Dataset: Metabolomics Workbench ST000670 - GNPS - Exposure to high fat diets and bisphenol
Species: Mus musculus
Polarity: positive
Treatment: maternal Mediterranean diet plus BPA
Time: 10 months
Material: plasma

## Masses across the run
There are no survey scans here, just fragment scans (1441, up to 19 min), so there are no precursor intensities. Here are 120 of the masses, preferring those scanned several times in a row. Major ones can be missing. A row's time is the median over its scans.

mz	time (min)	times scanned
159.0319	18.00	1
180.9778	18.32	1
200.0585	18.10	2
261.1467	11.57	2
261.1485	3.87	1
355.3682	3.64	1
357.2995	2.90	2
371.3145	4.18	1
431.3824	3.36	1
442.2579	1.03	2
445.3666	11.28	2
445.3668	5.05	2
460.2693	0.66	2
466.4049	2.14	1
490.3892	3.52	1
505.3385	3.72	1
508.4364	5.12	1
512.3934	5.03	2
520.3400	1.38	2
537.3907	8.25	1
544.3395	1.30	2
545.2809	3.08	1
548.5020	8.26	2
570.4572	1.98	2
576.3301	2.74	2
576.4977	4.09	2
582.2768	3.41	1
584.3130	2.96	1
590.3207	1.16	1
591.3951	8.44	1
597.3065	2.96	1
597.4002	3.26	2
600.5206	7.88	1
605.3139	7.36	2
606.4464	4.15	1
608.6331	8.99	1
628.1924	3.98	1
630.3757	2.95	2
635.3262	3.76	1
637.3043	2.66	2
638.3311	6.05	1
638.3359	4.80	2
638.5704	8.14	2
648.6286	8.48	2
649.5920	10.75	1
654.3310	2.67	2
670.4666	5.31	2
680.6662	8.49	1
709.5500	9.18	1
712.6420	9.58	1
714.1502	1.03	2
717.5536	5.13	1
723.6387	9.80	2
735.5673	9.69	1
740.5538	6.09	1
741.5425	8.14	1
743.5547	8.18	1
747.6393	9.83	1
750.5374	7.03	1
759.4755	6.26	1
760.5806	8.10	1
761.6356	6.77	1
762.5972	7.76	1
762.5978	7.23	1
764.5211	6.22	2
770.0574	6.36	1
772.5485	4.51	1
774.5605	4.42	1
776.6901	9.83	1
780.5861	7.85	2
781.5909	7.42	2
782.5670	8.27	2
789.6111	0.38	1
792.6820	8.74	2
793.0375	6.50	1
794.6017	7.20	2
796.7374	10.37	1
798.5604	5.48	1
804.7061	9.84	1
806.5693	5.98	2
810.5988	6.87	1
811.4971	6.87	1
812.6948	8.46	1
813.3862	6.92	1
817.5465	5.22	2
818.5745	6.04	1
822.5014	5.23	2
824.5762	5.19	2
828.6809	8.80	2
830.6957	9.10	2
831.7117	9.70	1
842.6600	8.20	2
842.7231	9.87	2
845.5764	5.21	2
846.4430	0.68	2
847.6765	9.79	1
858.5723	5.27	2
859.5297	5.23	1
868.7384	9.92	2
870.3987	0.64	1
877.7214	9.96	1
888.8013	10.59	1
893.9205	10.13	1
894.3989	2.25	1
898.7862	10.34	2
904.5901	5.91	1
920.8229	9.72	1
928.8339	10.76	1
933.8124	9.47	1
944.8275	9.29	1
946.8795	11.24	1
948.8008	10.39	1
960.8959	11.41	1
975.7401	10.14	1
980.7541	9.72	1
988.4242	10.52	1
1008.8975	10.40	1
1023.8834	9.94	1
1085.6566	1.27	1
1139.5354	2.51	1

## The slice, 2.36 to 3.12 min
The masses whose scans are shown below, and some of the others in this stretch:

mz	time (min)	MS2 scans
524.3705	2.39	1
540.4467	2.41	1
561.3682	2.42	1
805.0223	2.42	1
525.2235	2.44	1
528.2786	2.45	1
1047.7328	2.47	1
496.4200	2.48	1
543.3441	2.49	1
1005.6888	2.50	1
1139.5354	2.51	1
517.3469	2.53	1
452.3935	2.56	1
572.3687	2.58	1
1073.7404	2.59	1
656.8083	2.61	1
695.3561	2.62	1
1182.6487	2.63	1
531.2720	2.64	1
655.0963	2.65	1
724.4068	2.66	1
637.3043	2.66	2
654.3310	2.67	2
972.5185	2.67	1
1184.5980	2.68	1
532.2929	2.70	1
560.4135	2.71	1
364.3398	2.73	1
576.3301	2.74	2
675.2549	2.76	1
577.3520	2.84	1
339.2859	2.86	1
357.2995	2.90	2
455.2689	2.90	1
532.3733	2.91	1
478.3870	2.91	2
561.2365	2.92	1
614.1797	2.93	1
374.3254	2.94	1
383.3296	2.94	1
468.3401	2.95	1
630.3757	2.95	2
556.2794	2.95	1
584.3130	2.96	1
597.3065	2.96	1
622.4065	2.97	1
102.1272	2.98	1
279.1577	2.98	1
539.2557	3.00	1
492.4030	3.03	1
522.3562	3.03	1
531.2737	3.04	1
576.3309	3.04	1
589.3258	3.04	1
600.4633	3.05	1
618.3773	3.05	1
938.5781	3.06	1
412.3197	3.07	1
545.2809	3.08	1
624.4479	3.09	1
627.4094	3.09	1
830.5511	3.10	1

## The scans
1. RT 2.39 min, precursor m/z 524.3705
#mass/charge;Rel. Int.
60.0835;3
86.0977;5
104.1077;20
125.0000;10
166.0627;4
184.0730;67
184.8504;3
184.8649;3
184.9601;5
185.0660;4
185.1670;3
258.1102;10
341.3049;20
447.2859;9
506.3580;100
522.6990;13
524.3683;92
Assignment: LPC 18:0, C26H54NO7P, [M+H]+; lysophosphatidylcholine by its class-specific fragments. Branching and the place of the chain on the backbone are not determined.
Assigned peaks:
- 104.1077 C5H14NO+
- 125.0000 C2H6O4P+
- 166.0627 C5H13NO3P+
- 184.0730 C5H15NO4P+
- 258.1102 C8H21NO6P+
- 341.3049 C21H41O3+
- 447.2859 C23H44O6P+
- 506.3580 C26H53NO6P+
- 524.3683 C26H55NO7P+ (precursor)

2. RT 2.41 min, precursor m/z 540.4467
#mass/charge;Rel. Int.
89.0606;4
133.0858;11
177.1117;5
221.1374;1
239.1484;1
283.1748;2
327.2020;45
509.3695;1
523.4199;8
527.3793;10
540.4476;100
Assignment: Ion C28H62NO8+, likely [M+NH4]+ of C28H58O8; structure open. Confidence 0.92.
Chance of each structure for C28H58O8 [M+NH4]+:
- CCCCCCCCCCCCCCOCCOCCOCCOCCOCCOCCOCCO (0.21)
- CCCCCCCCCCCCC(C)OCCOCCOCCOCCOCCOCCOCCO (in silico) (0.05)
- other (0.74)
Assigned peaks:
- 327.2020 C14H31O8+
- 523.4199 C28H59O8+
- 540.4476 C28H62NO8+ (precursor)

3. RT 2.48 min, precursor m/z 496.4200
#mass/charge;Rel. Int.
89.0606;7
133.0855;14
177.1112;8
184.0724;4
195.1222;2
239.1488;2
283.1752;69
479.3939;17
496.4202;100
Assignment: Ion C26H58NO7+, likely [M+NH4]+ of C26H54O7; structure open. Confidence 0.99. Class: Organooxygen compounds.
Assigned peaks:
- 283.1752 C12H27O7+
- 479.3939 C26H55O7+
- 496.4202 C26H58NO7+ (precursor)

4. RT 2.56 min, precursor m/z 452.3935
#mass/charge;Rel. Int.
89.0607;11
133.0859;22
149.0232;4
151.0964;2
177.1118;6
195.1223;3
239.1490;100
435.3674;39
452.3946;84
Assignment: Ion C24H54NO6+, likely [M+NH4]+ of C24H50O6; structure open. Confidence 0.98. Class: Organooxygen compounds.
Chance of each structure for C24H50O6 [M+NH4]+:
- CCCCCCCCCCCCCCOCCOCCOCCOCCOCCO (0.43)
- CCCCCCCCCCCCC(C)OCCOCCOCCOCCOCCO (in silico) (0.05)
- other (0.52)
Assigned peaks:
- 239.1490 C10H23O6+
- 435.3674 C24H51O6+
- 452.3946 C24H54NO6+ (precursor)

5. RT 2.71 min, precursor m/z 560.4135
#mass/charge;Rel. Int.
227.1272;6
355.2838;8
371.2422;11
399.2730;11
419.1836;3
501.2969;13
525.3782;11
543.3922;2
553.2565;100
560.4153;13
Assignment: Ion formula C30H58NO8+; adduct and structure open. This scan alone may not settle the call. Much of the strong signal is not assigned to this ion.

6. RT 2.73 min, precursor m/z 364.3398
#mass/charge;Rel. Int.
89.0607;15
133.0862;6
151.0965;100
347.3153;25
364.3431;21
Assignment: [M+NH4]+ of C20H42O4; probably 2-[2-(2-tetradecoxyethoxy)ethoxy]ethanol, CCCCCCCCCCCCCCOCCOCCOCCO or a near isomer. Confidence 0.72. Class: Organooxygen compounds.
Assigned peaks:
- 151.0965 C6H15O4+
- 347.3153 C20H43O4+
- 364.3431 C20H46NO4+ (precursor)

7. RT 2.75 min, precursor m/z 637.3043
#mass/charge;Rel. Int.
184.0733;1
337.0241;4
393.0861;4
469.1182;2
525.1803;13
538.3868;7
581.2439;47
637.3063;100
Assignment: Tentative composition C33H51O8P2+. Another ion of the same compound would help confirm this. Confidence 0.76.
Assigned peaks:
- 393.0861 C15H23O8P2+
- 469.1182 C21H27O8P2+
- 525.1803 C25H35O8P2+
- 581.2439 C29H43O8P2+
- 637.3063 C33H51O8P2+ (precursor)

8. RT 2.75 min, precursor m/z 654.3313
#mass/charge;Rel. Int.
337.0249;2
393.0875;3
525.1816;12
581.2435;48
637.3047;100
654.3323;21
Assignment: [M+NH4]+ of C33H50O8P2; best candidate, uncertain: CC(C)(C)c1ccc(OP2(=O)OCC3(CO2)COP(=O)(Oc2ccc(C(C)(C)C)cc2C(C)(C)C)OC3)c(C(C)(C)C)c1. Confidence 0.63.
Chance of each structure for C33H50O8P2 [M+NH4]+:
- CC(C)(C)c1ccc(OP2(=O)OCC3(CO2)COP(=O)(Oc2ccc(C(C)(C)C)cc2C(C)(C)C)OC3)c(C(C)(C)C)c1 (0.63)
- other (0.37)
Assigned peaks:
- 525.1816 C25H35O8P2+
- 581.2435 C29H43O8P2+
- 637.3047 C33H51O8P2+
- 654.3323 C33H54NO8P2+ (precursor)

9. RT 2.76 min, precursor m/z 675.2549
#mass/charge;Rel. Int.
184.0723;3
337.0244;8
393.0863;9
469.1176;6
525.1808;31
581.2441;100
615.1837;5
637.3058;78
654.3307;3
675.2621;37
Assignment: Tentative composition C33H50KO8P2+.

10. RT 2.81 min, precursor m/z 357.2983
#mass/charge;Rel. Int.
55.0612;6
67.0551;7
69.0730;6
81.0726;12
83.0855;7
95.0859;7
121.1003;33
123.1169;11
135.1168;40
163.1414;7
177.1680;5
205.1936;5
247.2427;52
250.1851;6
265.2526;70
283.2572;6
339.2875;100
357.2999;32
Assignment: [M+H]+ of MG 18:1, C21H40O4. Confidence 0.95.
Assigned peaks:
- 67.0551 C5H7+
- 83.0855 C6H11+
- 95.0859 C7H11+
- 121.1003 C9H13+
- 123.1169 C9H15+
- 135.1168 C10H15+
- 247.2427 C18H31+
- 265.2526 C18H33O+
- 339.2875 C21H39O3+
- 357.2999 C21H41O4+ (precursor)

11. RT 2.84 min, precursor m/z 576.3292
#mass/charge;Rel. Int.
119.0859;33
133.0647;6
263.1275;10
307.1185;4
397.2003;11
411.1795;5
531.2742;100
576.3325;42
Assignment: Formula candidates: C28H51NO9P+ 0.42. Neutral losses: C2H7N to 531.2742. Small ions: 119.0859 C9H11+.

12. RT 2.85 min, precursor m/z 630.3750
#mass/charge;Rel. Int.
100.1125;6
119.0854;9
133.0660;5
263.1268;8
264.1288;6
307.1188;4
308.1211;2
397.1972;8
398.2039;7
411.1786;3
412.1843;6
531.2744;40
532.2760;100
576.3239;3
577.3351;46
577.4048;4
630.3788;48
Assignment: Small ions: 119.0854 C9H11+, 100.1125 C6H14N+.

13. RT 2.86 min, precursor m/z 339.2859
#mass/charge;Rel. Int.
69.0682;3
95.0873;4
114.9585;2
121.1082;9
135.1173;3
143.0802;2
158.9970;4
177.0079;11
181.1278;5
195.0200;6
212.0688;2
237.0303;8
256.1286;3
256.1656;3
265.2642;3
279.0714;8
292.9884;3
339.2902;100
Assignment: Small ions: 135.1173 C10H15+.

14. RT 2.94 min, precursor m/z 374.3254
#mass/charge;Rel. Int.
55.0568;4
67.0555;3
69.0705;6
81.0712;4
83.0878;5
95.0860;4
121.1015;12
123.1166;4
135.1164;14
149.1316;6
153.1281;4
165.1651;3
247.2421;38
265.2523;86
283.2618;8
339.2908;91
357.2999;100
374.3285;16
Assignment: Comes out with scan 10, and together they fit one molecule, C21H40O4, as [M+H]+ there and [M+NH4]+ here. [M+NH4]+ of MG 18:1, C21H40O4. Confidence 0.91.
Assigned peaks:
- 69.0705 C5H9+
- 95.0860 C7H11+
- 121.1015 C9H13+
- 123.1166 C9H15+
- 135.1164 C10H15+
- 149.1316 C11H17+
- 247.2421 C18H31+
- 265.2523 C18H33O+
- 283.2618 C18H35O2+
- 339.2908 C21H39O3+
- 357.2999 C21H41O4+
- 374.3285 C21H44NO4+ (precursor)

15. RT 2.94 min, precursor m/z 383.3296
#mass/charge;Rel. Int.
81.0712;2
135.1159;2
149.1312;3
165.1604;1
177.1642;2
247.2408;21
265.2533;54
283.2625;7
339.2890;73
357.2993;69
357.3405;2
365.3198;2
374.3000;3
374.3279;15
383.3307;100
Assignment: Tentative composition C27H43O+. This spectrum alone may not be enough to confirm it.

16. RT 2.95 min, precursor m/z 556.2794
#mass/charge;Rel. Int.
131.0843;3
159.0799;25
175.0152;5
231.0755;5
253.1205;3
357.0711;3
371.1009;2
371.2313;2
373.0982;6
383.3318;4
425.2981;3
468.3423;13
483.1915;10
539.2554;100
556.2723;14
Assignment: Formula only (level 4): C28H43N3O5S, [M+Na]+.
Assigned peaks:
- 159.0799 C11H11O+
- 483.1915 C24H32N2NaO5S+
- 539.2554 C28H40N2NaO5S+

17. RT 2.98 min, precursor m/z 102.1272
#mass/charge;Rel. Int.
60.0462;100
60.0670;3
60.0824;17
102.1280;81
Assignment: Tentative composition C6H16N+.

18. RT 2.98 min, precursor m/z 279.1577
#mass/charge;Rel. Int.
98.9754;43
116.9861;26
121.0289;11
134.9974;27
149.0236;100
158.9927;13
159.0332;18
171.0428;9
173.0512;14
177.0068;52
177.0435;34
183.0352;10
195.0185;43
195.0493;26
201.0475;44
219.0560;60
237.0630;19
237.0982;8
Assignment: Tentative composition C16H23O4+. This scan alone may not settle the call. Much of the strong signal is not assigned to this ion.

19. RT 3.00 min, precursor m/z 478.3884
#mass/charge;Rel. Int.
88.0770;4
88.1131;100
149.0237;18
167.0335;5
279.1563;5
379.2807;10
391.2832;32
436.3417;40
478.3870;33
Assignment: Tentative composition C29H52NO4+. Confidence 0.83.
Assigned peaks:
- 88.1131 C5H14N+
- 149.0237 C8H5O3+
- 167.0335 C8H7O4+
- 391.2832 C24H39O4+
- 436.3417 C26H46NO4+
- 478.3870 C29H52NO4+ (precursor)

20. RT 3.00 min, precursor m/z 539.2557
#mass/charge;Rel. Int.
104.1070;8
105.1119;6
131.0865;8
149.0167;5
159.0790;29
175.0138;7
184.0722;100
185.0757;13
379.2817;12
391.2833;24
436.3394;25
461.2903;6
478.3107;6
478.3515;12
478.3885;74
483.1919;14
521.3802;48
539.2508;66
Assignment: Neutral losses: C4H8 to 483.1919. Small ions: 131.0865 C10H11+, 104.1070 C5H14NO+.

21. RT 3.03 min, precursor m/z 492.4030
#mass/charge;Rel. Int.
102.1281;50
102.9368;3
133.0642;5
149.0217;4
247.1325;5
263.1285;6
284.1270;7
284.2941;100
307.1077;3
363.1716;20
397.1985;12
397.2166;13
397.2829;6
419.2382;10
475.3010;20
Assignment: Formula candidates: C30H54NO4+ 0.31. Small ions: 102.1281 C6H16N+.

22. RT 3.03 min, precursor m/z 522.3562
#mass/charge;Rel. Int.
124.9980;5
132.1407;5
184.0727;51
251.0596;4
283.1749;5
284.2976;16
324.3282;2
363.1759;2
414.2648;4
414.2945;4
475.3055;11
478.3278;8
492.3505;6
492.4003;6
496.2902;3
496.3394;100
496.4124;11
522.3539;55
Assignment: Ion formula C26H53NO7P+; adduct and structure open. Confidence 1.00. Class: Glycerophospholipids.
Assigned peaks:
- 184.0727 C5H15NO4P+
- 478.3278 C24H49NO6P+
- 496.3394 C24H51NO7P+
- 522.3539 C26H53NO7P+ (precursor)

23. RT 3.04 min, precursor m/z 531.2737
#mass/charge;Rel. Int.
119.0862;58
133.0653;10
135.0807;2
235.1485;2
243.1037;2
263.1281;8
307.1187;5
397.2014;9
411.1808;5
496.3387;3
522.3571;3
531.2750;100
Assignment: Tentative composition C33H39O6+. Another ion of the same compound would help confirm this. Confidence 0.78.
Assigned peaks:
- 119.0862 C9H11+
- 133.0653 C9H9O+
- 235.1485 C18H19+
- 263.1281 C15H19O4+
- 307.1187 C16H19O6+
- 397.2014 C24H29O5+
- 411.1808 C24H27O6+
- 531.2750 C33H39O6+ (precursor)

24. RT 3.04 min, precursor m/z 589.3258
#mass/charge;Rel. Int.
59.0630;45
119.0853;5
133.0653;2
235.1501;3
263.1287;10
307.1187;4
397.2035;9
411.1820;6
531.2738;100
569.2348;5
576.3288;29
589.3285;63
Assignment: Tentative composition C35H45N2O6+. Another ion of the same compound would help confirm this. Confidence 0.65.
Assigned peaks:
- 119.0853 C9H11+
- 263.1287 C15H19O4+
- 411.1820 C24H27O6+
- 531.2738 C33H39O6+
- 589.3285 C35H45N2O6+ (precursor)

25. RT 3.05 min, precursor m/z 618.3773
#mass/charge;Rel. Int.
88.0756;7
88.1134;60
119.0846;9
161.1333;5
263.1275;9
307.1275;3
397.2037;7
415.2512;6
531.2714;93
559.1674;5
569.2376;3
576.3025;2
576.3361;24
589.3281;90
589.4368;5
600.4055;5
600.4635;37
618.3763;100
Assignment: Small ions: 161.1333 C12H17+, 88.0756 C4H10NO+.

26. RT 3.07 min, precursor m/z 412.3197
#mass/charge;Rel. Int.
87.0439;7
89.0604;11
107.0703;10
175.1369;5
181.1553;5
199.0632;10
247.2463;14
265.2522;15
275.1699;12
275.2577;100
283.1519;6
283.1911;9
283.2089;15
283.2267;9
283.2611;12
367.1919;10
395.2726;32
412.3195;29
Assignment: Small ions: 107.0703 C4H11O3+, 89.0604 C4H9O2+, 87.0439 C4H7O2+.

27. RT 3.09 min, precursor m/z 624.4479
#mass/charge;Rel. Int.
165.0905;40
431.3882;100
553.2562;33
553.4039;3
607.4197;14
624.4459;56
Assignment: Ion C35H62NO8+, likely [M+NH4]+ of C35H58O8; structure open. Confidence 0.98. Class: Prenol lipids.
Chance of each structure for C35H58O8 [M+NH4]+:
- Cc1c(C)c2c(c(C)c1OC1OC(C(=O)O)C(O)C(O)C1O)CCC(C)(CCCC(C)CCCC(C)CCCC(C)C)O2 (in silico) (0.23)
- other (0.77)
Assigned peaks:
- 165.0905 C10H13O2+
- 431.3882 C29H51O2+
- 607.4197 C35H59O8+
- 624.4459 C35H62NO8+ (precursor)

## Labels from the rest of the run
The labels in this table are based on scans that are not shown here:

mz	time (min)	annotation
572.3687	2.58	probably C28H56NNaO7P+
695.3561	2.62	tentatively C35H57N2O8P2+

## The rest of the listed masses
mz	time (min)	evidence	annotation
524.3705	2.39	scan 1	LPC 18:0, C26H54NO7P [M+H]+
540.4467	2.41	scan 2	probably C28H58O8 [M+NH4]+, in a PEG-type series, so probably a contaminant
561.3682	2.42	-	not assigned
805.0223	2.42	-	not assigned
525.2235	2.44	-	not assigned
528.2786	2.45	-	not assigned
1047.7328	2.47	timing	probably [2M+H]+ of the molecule that gives 524.3705 (LPC 18:0)
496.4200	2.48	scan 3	probably C26H54O7 [M+NH4]+, in a PEG-type series, so probably a contaminant
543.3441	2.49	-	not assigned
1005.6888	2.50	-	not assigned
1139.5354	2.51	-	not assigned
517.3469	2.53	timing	probably [M+K]+ of the molecule that gives 496.4200 (C26H54O7), in a PEG-type series, so probably a contaminant
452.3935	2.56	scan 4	probably C24H50O6 [M+NH4]+, in a PEG-type series, so probably a contaminant
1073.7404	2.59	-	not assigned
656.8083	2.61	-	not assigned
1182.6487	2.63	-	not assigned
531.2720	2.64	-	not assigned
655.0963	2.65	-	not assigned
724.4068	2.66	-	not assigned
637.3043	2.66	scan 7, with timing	probably [M+H]+ of the molecule that gives 654.3310 (C33H50O8P2), usually a lab contaminant
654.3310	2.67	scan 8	tentatively CC(C)(C)c1ccc(OP2(=O)OCC3(CO2)COP(=O)(Oc2ccc(C(C)(C)C)cc2C(C)(C)C)OC3)c(C(C)(C)C)c1, C33H50O8P2 [M+NH4]+, usually a lab contaminant
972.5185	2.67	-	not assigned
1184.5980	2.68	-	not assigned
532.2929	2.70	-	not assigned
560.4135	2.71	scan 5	probably C30H58NO8+ (the spectrum may be mixed)
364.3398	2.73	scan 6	likely 2-[2-(2-tetradecoxyethoxy)ethoxy]ethanol or an isomer, C20H42O4 [M+NH4]+, usually a lab contaminant
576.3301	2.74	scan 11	not assigned
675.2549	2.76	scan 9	tentatively C33H50KO8P2+
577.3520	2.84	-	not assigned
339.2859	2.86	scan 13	not assigned
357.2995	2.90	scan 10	MG 18:1, C21H40O4 [M+H]+
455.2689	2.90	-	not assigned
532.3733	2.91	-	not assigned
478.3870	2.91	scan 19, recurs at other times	tentatively C29H52NO4+ (perhaps background, or a peak's tail)
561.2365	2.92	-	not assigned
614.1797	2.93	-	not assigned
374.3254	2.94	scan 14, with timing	probably [M+NH4]+ of the molecule that gives 357.2995 (MG 18:1)
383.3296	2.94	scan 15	tentatively C27H43O+
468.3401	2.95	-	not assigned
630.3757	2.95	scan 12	not assigned
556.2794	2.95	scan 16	probably C28H43N3O5S [M+Na]+
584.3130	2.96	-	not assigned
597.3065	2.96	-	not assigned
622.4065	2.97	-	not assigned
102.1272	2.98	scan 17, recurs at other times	tentatively C6H16N+ (perhaps background, or a peak's tail)
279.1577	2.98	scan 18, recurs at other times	tentatively C16H23O4+ (the spectrum may be mixed) (perhaps background, or a peak's tail)
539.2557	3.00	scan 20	not assigned
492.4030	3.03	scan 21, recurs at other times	not assigned (perhaps background, or a peak's tail)
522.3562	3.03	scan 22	C26H53NO7P+
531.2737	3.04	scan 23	tentatively C33H39O6+
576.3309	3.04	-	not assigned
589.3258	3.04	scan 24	tentatively C35H45N2O6+
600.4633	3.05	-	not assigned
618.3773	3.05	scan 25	not assigned
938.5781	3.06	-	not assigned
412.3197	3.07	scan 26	not assigned
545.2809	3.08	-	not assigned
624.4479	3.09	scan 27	probably C35H58O8 [M+NH4]+
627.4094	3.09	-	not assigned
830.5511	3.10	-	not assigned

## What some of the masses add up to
- At 2.39 min, 2 masses probably come from one molecule, LPC 18:0 (C26H54NO7P): 524.3705 [M+H]+ and 1047.7328 [2M+H]+.
- At 2.48 min, 2 masses probably come from one molecule, C26H54O7, in a PEG-type series, so probably a contaminant: 496.4200 [M+NH4]+ and 517.3469 [M+K]+.
- At 2.67 min, 2 masses probably come from one molecule, tentatively CC(C)(C)c1ccc(OP2(=O)OCC3(CO2)COP(=O)(Oc2ccc(C(C)(C)C)cc2C(C)(C)C)OC3)c(C(C)(C)C)c1 (C33H50O8P2), usually a lab contaminant: 654.3310 [M+NH4]+ and 637.3043 [M+H]+.
- At 2.90 min, 2 masses probably come from one molecule, MG 18:1 (C21H40O4): 357.2995 [M+H]+ and 374.3254 [M+NH4]+.